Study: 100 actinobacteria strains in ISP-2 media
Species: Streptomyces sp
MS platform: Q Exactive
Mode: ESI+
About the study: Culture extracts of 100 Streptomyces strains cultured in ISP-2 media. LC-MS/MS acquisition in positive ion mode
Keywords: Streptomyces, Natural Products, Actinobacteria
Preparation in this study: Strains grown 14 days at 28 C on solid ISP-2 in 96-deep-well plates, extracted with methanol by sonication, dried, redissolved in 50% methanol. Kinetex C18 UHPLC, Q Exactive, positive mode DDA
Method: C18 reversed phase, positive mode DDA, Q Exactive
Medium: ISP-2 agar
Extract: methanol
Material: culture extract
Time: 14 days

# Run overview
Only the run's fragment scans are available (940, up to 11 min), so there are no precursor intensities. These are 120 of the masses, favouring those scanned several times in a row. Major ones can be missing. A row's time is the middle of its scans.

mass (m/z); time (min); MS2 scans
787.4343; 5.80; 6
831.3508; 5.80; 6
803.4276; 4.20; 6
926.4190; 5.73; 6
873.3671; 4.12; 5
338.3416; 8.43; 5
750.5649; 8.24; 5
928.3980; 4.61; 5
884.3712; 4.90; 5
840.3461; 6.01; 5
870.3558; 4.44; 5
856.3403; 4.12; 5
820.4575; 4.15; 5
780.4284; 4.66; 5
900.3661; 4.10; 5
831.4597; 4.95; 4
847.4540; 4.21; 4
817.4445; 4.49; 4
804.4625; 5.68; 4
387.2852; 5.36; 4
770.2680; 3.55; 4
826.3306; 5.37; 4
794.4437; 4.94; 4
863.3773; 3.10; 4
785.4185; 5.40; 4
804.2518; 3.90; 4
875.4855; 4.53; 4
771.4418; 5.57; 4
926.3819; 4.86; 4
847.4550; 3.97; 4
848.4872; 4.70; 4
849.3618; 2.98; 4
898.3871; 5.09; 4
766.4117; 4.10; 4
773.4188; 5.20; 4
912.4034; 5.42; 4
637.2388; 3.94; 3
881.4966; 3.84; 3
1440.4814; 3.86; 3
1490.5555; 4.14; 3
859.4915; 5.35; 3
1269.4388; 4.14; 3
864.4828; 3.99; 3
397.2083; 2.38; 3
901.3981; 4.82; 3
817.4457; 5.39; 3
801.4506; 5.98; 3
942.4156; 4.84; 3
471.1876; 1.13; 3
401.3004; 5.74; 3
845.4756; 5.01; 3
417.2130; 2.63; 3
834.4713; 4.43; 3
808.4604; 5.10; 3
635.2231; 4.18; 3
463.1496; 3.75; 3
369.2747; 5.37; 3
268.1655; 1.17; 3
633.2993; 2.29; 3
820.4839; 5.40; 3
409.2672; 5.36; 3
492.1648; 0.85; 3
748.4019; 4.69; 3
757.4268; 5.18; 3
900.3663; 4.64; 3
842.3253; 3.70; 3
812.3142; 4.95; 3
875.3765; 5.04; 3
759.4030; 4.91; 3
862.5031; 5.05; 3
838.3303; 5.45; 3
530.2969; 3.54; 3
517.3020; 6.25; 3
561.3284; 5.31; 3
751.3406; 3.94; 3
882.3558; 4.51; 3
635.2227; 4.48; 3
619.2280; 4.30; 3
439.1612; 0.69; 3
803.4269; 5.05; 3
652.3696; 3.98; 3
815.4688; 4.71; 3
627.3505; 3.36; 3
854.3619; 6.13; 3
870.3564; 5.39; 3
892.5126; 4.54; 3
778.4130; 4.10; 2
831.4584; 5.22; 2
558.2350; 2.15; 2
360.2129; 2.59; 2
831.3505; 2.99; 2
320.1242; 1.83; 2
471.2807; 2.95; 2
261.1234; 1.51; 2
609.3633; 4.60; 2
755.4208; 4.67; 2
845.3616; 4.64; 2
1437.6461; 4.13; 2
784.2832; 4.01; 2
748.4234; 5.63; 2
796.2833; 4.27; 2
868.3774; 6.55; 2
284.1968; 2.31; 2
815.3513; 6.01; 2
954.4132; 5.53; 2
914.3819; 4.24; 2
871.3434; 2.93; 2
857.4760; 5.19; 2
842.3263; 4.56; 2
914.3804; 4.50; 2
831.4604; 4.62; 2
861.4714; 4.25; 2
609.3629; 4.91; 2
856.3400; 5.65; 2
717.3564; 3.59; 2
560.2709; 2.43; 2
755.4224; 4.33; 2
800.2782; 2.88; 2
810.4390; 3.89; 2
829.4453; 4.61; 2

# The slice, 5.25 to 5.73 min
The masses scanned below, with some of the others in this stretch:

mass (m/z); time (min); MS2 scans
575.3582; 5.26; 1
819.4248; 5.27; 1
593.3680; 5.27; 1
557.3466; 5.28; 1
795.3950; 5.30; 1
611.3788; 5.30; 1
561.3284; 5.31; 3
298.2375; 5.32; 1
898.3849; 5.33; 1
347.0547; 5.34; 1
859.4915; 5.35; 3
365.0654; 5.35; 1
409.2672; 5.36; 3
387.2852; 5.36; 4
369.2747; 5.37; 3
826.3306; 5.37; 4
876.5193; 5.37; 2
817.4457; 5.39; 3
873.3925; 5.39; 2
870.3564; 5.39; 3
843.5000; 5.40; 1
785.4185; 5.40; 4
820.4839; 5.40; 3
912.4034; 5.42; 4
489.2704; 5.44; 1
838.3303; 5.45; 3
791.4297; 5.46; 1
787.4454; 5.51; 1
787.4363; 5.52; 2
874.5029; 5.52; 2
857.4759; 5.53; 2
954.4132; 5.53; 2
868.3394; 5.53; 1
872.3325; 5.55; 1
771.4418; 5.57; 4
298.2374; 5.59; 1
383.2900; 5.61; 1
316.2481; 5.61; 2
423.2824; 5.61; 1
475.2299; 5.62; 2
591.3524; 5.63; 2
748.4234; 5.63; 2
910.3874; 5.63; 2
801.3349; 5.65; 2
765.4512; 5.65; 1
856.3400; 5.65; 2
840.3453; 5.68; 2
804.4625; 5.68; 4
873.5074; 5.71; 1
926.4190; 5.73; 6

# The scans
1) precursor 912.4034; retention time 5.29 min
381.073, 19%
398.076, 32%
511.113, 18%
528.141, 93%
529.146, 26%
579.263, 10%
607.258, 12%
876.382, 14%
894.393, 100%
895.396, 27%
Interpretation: Losses from the precursor: H2O to 894.393, 2 H2O to 876.382. Formula: undetermined. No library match.

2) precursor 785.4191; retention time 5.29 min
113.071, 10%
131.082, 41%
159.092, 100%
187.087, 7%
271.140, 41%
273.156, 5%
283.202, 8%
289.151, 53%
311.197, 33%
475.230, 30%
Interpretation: By mass alone: 159.092 C10H11N2+, 131.082 C5H11N2O2+, 113.071 C5H9N2O+. Commonly read as 159.092 (tryptophan immonium), though other structures fit. Formula: undetermined. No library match.

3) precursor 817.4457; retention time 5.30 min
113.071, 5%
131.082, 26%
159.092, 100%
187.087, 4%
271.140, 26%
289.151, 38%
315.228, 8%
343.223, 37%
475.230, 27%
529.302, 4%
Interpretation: By mass alone: 159.092 C10H11N2+, 131.082 C5H11N2O2+, 113.071 C5H9N2O+. Commonly read as 159.092 (tryptophan immonium), though other structures fit. Formula: undetermined. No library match.

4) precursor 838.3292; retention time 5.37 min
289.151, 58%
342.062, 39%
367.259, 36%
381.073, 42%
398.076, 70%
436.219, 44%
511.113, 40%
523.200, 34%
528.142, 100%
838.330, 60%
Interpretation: Formula: undetermined. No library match.

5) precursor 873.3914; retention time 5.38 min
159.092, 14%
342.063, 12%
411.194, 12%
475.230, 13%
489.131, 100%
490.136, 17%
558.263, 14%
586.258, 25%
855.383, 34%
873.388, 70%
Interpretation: Losses from the precursor: H2O to 855.383. By mass alone: 159.092 C10H11N2+. Formula: undetermined. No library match.

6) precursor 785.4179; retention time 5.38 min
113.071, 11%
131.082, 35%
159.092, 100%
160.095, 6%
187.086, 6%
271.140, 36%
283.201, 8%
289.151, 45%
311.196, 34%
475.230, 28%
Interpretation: By mass alone: 159.092 C10H11N2+, 131.082 C5H11N2O2+, 113.071 C5H9N2O+. Commonly read as 159.092 (tryptophan immonium), though other structures fit. Formula: undetermined. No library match.

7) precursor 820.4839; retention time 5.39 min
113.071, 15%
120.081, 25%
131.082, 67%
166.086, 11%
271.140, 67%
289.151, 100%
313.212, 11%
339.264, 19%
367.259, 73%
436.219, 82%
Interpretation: By mass alone: 131.082 C5H11N2O2+, 120.081 C8H10N+, 113.071 C5H9N2O+. Commonly read as 120.081 (phenylalanine immonium), though other structures fit. Formula: undetermined. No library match.

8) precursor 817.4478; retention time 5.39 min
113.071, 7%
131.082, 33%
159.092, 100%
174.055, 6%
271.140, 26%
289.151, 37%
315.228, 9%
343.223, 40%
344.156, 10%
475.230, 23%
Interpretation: By mass alone: 159.092 C10H11N2+, 131.082 C5H11N2O2+, 113.071 C5H9N2O+. Commonly read as 159.092 (tryptophan immonium), though other structures fit. Formula: undetermined. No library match.

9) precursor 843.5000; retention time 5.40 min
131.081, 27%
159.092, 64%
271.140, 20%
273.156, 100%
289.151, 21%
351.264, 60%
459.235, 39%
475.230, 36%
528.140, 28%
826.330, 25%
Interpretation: By mass alone: 159.092 C10H11N2+, 131.081 C5H11N2O2+. Commonly read as 159.092 (tryptophan immonium), though other structures fit. Formula: undetermined. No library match.

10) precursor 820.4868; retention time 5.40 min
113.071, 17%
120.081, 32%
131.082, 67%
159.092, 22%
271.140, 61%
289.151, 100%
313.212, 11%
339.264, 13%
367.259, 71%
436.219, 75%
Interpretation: By mass alone: 159.092 C10H11N2+, 131.082 C5H11N2O2+, 120.081 C8H10N+, 113.071 C5H9N2O+. Commonly read as 159.092 (tryptophan immonium), 120.081 (phenylalanine immonium), though other structures fit. Formula: undetermined. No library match.

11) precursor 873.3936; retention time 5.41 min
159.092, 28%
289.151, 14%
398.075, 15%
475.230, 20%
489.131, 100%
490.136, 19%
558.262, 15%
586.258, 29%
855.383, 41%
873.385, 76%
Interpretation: Losses from the precursor: H2O to 855.383. By mass alone: 159.092 C10H11N2+. Commonly read as 159.092 (tryptophan immonium), though other structures fit. Formula: undetermined. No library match.

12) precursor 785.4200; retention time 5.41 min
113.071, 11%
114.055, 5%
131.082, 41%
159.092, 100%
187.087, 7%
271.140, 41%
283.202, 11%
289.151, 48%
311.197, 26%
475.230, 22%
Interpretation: By mass alone: 159.092 C10H11N2+, 131.082 C5H11N2O2+, 113.071 C5H9N2O+. Commonly read as 159.092 (tryptophan immonium), though other structures fit. Formula: undetermined. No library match.

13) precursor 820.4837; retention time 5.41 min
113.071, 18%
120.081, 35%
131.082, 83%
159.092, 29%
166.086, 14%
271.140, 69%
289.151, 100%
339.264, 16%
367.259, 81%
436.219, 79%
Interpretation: By mass alone: 159.092 C10H11N2+, 131.082 C5H11N2O2+, 120.081 C8H10N+, 113.071 C5H9N2O+. Commonly read as 159.092 (tryptophan immonium), 120.081 (phenylalanine immonium), though other structures fit. Formula: undetermined. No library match.

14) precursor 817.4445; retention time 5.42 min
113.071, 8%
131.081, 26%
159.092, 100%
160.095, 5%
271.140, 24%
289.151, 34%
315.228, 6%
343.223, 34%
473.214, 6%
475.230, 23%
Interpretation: By mass alone: 159.092 C10H11N2+, 131.081 C5H11N2O2+, 113.071 C5H9N2O+. Commonly read as 159.092 (tryptophan immonium), though other structures fit. Formula: undetermined. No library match.

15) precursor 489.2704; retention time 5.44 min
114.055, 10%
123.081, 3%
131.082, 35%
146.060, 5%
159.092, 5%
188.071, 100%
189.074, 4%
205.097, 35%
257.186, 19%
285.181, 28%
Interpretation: Tentative composition C25H37N4O6+. Confidence 0.56.
Assigned peaks: 285.181 = C14H25N2O4+ | 257.186 = C13H25N2O3+ | 205.097 = C11H13N2O2+ | 188.071 = C11H10NO2+ | 159.092 = C10H11N2+ | 146.060 = C9H8NO+ | 131.082 = C5H11N2O2+ | 114.055 = C5H8NO2+

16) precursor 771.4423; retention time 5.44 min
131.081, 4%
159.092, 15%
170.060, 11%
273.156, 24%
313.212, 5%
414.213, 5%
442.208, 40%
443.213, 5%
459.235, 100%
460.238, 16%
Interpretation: Tentative composition C38H59N8O9+. Confidence 0.56.
Assigned peaks: 170.060 = C11H8NO+ | 159.092 = C10H11N2+ | 131.081 = C5H11N2O2+

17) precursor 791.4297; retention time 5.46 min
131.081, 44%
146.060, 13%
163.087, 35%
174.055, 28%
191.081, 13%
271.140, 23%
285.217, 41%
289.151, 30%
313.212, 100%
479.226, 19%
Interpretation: By mass alone: 131.081 C5H11N2O2+. Formula: undetermined. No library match.

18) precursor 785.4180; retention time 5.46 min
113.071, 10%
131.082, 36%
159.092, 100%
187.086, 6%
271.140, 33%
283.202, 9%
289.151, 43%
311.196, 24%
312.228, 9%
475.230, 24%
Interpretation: By mass alone: 159.092 C10H11N2+, 131.082 C5H11N2O2+, 113.071 C5H9N2O+. Commonly read as 159.092 (tryptophan immonium), though other structures fit. Formula: undetermined. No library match.

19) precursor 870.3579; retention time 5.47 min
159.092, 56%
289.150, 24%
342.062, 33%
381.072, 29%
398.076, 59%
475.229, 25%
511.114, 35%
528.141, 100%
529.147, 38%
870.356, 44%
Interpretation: By mass alone: 159.092 C10H11N2+. Commonly read as 159.092 (tryptophan immonium), though other structures fit. Formula: undetermined. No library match.

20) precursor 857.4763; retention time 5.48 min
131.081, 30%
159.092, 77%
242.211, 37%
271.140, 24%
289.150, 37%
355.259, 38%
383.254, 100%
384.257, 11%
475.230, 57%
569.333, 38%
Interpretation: By mass alone: 159.092 C10H11N2+, 131.081 C5H11N2O2+. Commonly read as 159.092 (tryptophan immonium), though other structures fit. Formula: undetermined. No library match.

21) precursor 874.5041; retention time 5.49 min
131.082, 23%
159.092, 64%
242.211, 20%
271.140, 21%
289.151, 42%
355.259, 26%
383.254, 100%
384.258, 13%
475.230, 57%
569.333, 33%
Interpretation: By mass alone: 159.092 C10H11N2+, 131.082 C5H11N2O2+. Commonly read as 159.092 (tryptophan immonium), though other structures fit. Formula: undetermined. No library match.

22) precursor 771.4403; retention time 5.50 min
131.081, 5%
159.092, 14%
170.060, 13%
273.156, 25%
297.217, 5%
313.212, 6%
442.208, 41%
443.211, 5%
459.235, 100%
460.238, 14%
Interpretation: Tentative composition C38H59N8O9+. Confidence 0.56.
Assigned peaks: 297.217 = C16H29N2O3+ | 170.060 = C11H8NO+ | 159.092 = C10H11N2+ | 131.081 = C5H11N2O2+

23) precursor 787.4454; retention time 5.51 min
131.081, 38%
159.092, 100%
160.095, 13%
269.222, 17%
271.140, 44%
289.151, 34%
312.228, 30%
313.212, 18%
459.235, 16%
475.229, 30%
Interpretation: By mass alone: 159.092 C10H11N2+, 131.081 C5H11N2O2+. Commonly read as 159.092 (tryptophan immonium), though other structures fit. Formula: undetermined. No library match.

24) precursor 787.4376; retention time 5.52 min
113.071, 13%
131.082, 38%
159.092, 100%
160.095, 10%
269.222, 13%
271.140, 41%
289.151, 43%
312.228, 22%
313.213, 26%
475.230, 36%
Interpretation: Ion C38H59N8O10+, likely [M+H]+ of C38H58N8O10; structure open. Confidence 0.86.
Assigned peaks: 312.228 = C16H30N3O3+ | 269.222 = C15H29N2O2+ | 159.092 = C10H11N2+ | 131.082 = C5H11N2O2+ | 113.071 = C5H9N2O+

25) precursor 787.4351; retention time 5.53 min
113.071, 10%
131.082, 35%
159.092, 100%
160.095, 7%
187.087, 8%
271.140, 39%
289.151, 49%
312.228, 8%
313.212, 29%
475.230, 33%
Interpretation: Ion C38H59N8O10+, likely [M+H]+ of C38H58N8O10; structure open. Confidence 0.88.
Assigned peaks: 312.228 = C16H30N3O3+ | 187.087 = C11H11N2O+ | 159.092 = C10H11N2+ | 131.082 = C5H11N2O2+ | 113.071 = C5H9N2O+

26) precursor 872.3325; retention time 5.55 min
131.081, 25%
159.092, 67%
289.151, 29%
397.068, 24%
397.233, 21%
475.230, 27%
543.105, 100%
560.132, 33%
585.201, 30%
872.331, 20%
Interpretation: By mass alone: 159.092 C10H11N2+, 131.081 C5H11N2O2+. Commonly read as 159.092 (tryptophan immonium), though other structures fit. Formula: undetermined. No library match.

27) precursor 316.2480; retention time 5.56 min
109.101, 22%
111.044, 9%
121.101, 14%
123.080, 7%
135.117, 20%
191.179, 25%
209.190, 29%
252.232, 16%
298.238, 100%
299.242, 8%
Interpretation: Ion formula C17H34NO4+; adduct and structure open. Confidence 1.00.
Assigned peaks: 298.238 = C17H32NO3+ (H2O lost) | 252.232 = C16H30NO+ (CH2O2 + H2O lost) | 209.190 = C14H25O+ (C3H9NO3 lost) | 191.179 = C14H23+ | 135.117 = C10H15+ | 123.080 = C8H11O+ | 121.101 = C9H13+ | 111.044 = C6H7O2+ | 109.101 = C8H13+

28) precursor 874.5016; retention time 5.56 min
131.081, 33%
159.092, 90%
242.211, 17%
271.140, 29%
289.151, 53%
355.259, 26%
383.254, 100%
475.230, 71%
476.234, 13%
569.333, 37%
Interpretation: By mass alone: 159.092 C10H11N2+, 131.081 C5H11N2O2+. Commonly read as 159.092 (tryptophan immonium), though other structures fit. Formula: undetermined. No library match.

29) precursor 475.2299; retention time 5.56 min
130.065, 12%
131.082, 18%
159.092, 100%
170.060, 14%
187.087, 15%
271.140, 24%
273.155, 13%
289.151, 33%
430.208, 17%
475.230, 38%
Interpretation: Ion C22H31N6O6+, likely [M+H]+ of C22H30N6O6; structure open. Confidence 0.84. Likely class: Carboxylic acids and derivatives.
Assigned peaks: 475.230 = C22H31N6O6+ (precursor) | 430.208 = C21H28N5O5+ (CH3NO lost) | 289.151 = C11H21N4O5+ (C11H10N2O lost) | 273.155 = C11H21N4O4+ | 271.140 = C11H19N4O4+ | 187.087 = C11H11N2O+ | 170.060 = C11H8NO+ | 159.092 = C10H11N2+ | 131.082 = C5H11N2O2+ | 130.065 = C9H8N+

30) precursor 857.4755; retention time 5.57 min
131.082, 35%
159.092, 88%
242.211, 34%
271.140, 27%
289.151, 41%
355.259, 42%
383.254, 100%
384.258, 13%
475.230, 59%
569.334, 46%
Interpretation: By mass alone: 159.092 C10H11N2+, 131.082 C5H11N2O2+. Commonly read as 159.092 (tryptophan immonium), though other structures fit. Formula: undetermined. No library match.

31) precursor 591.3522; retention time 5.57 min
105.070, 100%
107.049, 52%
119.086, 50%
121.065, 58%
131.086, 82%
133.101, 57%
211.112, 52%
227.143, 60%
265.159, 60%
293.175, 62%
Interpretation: Tentative composition C33H51O9+. Confidence 0.82.
Assigned peaks: 293.175 = C17H25O4+ | 265.159 = C19H21O+ | 227.143 = C16H19O+ | 211.112 = C15H15O+ | 133.101 = C10H13+ | 131.086 = C10H11+ | 121.065 = C8H9O+ | 119.086 = C9H11+ | 107.049 = C7H7O+ | 105.070 = C8H9+

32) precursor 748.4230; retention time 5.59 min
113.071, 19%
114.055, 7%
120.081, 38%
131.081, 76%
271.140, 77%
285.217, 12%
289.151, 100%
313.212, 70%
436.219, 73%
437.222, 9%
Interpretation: By mass alone: 131.081 C5H11N2O2+, 120.081 C8H10N+, 114.055 C5H8NO2+, 113.071 C5H9N2O+. Commonly read as 120.081 (phenylalanine immonium), though other structures fit. Formula: undetermined. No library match.

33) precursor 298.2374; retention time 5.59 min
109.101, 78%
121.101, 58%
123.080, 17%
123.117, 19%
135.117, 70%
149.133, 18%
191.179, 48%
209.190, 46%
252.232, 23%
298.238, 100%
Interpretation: Ion formula C17H32NO3+; adduct and structure open. Confidence 1.00.
Assigned peaks: 298.238 = C17H32NO3+ (precursor) | 252.232 = C16H30NO+ (CH2O2 lost) | 209.190 = C14H25O+ (C3H7NO2 lost) | 191.179 = C14H23+ (C3H9NO3 lost) | 149.133 = C11H17+ (C6H15NO3 lost) | 135.117 = C10H15+ (C7H17NO3 lost) | 123.117 = C9H15+ (C8H17NO3 lost) | 123.080 = C8H11O+ (C9H21NO2 lost) | 121.101 = C9H13+ (C8H19NO3 lost) | 109.101 = C8H13+ (C9H19NO3 lost)

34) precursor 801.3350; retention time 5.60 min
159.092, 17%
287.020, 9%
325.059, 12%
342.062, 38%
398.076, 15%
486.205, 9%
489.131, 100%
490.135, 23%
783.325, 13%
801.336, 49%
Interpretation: Losses from the precursor: H2O to 783.325. By mass alone: 159.092 C10H11N2+. Commonly read as 159.092 (tryptophan immonium), though other structures fit. Formula: undetermined. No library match.

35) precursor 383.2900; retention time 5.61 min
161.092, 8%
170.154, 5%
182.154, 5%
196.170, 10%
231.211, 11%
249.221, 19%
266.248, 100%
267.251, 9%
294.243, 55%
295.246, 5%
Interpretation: Ion C21H39N2O4+, likely [M+H]+ of C21H38N2O4; structure open. Confidence 0.79. Likely class: Carboxylic acids and derivatives.
Assigned peaks: 294.243 = C18H32NO2+ (C3H7NO2 lost) | 266.248 = C17H32NO+ (C4H7NO3 lost) | 249.221 = C17H29O+ (C4H10N2O3 lost) | 231.211 = C17H27+ (C4H12N2O4 lost) | 196.170 = C12H22NO+ (C9H17NO3 lost) | 182.154 = C11H20NO+ | 170.154 = C10H20NO+ | 161.092 = C6H13N2O3+

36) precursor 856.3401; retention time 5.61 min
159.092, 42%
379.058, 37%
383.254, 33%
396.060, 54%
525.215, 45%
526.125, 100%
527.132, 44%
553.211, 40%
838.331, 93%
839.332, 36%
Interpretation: Losses from the precursor: H2O to 838.331. By mass alone: 159.092 C10H11N2+. Commonly read as 159.092 (tryptophan immonium), though other structures fit. Formula: undetermined. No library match.

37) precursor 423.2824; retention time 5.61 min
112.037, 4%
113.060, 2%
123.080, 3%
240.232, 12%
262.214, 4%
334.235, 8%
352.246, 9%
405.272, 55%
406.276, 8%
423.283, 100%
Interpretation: Ion C21H40N2NaO5+, likely [M+Na]+ of C21H40N2O5; structure open. Another ion of the same compound would help confirm this. Confidence 0.83.
Assigned peaks: 423.283 = C21H40N2NaO5+ (precursor) | 405.272 = C21H38N2NaO4+ (H2O lost) | 352.246 = C18H35NNaO4+ (C3H5NO lost) | 334.235 = C18H33NNaO3+ (C3H7NO2 lost) | 262.214 = C15H29NNaO+ (C6H11NO4 lost) | 240.232 = C15H30NO+ (C6H10NNaO4 lost) | 123.080 = C8H11O+ | 112.037 = C3H7NNaO2+

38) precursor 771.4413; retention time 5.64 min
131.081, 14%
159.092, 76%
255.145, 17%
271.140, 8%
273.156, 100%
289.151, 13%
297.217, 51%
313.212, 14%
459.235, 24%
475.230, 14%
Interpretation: By mass alone: 159.092 C10H11N2+, 131.081 C5H11N2O2+. Commonly read as 159.092 (tryptophan immonium), though other structures fit. Formula: undetermined. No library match.

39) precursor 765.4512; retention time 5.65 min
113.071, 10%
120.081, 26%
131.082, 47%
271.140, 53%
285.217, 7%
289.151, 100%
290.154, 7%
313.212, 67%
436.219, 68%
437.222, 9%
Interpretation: By mass alone: 131.082 C5H11N2O2+, 120.081 C8H10N+, 113.071 C5H9N2O+. Commonly read as 120.081 (phenylalanine immonium), though other structures fit. Formula: undetermined. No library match.

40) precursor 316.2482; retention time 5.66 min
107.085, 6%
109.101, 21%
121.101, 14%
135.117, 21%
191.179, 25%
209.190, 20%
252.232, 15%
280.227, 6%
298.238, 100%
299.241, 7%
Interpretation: Ion formula C17H34NO4+; adduct and structure open. Confidence 1.00.
Assigned peaks: 298.238 = C17H32NO3+ (H2O lost) | 280.227 = C17H30NO2+ (2 H2O lost) | 252.232 = C16H30NO+ (CH2O2 + H2O lost) | 209.190 = C14H25O+ (C3H9NO3 lost) | 191.179 = C14H23+ | 135.117 = C10H15+ | 121.101 = C9H13+ | 109.101 = C8H13+ | 107.085 = C8H11+

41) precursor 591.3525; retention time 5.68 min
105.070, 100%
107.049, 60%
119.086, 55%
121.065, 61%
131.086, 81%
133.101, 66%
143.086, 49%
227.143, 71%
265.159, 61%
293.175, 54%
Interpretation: Tentative composition C33H51O9+. Confidence 0.82.
Assigned peaks: 293.175 = C17H25O4+ | 265.159 = C19H21O+ | 227.143 = C16H19O+ | 143.086 = C11H11+ | 133.101 = C10H13+ | 131.086 = C10H11+ | 121.065 = C8H9O+ | 119.086 = C9H11+ | 107.049 = C7H7O+ | 105.070 = C8H9+

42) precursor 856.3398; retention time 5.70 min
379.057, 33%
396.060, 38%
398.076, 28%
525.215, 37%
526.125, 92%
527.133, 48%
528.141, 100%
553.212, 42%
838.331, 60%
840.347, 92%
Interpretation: Losses from the precursor: H2O to 838.331. Formula: undetermined. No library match.

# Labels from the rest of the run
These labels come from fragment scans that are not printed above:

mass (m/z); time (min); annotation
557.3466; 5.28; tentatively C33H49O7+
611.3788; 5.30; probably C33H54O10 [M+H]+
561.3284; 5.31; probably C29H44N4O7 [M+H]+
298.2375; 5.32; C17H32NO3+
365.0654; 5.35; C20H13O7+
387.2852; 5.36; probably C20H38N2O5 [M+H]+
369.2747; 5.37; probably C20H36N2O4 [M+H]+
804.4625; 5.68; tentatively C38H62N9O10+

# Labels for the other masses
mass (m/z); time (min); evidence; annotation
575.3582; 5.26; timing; probably [M+H-2H2O]+ of the molecule that gives 611.3788 (C33H54O10)
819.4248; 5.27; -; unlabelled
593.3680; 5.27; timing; probably [M+H-H2O]+ of the molecule that gives 611.3788 (C33H54O10)
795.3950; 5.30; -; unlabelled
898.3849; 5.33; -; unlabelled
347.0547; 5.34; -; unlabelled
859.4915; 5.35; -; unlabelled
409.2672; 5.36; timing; probably [M+Na]+ of the molecule that gives 387.2852 (C20H38N2O5)
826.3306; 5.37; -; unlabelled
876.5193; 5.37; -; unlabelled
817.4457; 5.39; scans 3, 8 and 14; unlabelled
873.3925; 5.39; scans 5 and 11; unlabelled
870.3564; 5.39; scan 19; unlabelled
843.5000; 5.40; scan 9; unlabelled
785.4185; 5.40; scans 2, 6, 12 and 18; unlabelled
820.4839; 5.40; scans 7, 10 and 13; unlabelled
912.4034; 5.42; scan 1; unlabelled
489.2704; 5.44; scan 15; tentatively C25H37N4O6+
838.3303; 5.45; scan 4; unlabelled
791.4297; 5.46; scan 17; unlabelled
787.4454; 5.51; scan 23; unlabelled
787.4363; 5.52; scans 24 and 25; probably C38H58N8O10 [M+H]+
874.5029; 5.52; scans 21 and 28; unlabelled
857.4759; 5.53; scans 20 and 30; unlabelled
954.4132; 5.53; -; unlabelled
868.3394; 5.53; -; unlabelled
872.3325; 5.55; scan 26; unlabelled
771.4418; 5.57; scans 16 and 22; tentatively C38H59N8O9+
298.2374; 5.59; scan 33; C17H32NO3+
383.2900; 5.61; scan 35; probably C21H38N2O4 [M+H]+
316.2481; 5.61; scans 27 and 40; C17H34NO4+
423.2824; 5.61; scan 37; probably C21H40N2O5 [M+Na]+
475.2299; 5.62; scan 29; probably C22H30N6O6 [M+H]+
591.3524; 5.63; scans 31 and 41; tentatively C33H51O9+
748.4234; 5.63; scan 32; unlabelled
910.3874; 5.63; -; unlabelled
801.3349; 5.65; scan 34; unlabelled
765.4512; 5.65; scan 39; unlabelled
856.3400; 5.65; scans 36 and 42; unlabelled
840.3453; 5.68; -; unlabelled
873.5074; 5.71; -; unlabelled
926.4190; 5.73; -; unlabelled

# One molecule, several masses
- At 5.30 min, 3 masses probably come from one molecule, C33H54O10: 611.3788 [M+H]+, 593.3680 [M+H-H2O]+ and 575.3582 [M+H-2H2O]+.
- At 5.36 min, 2 masses probably come from one molecule, C20H38N2O5: 387.2852 [M+H]+ and 409.2672 [M+Na]+.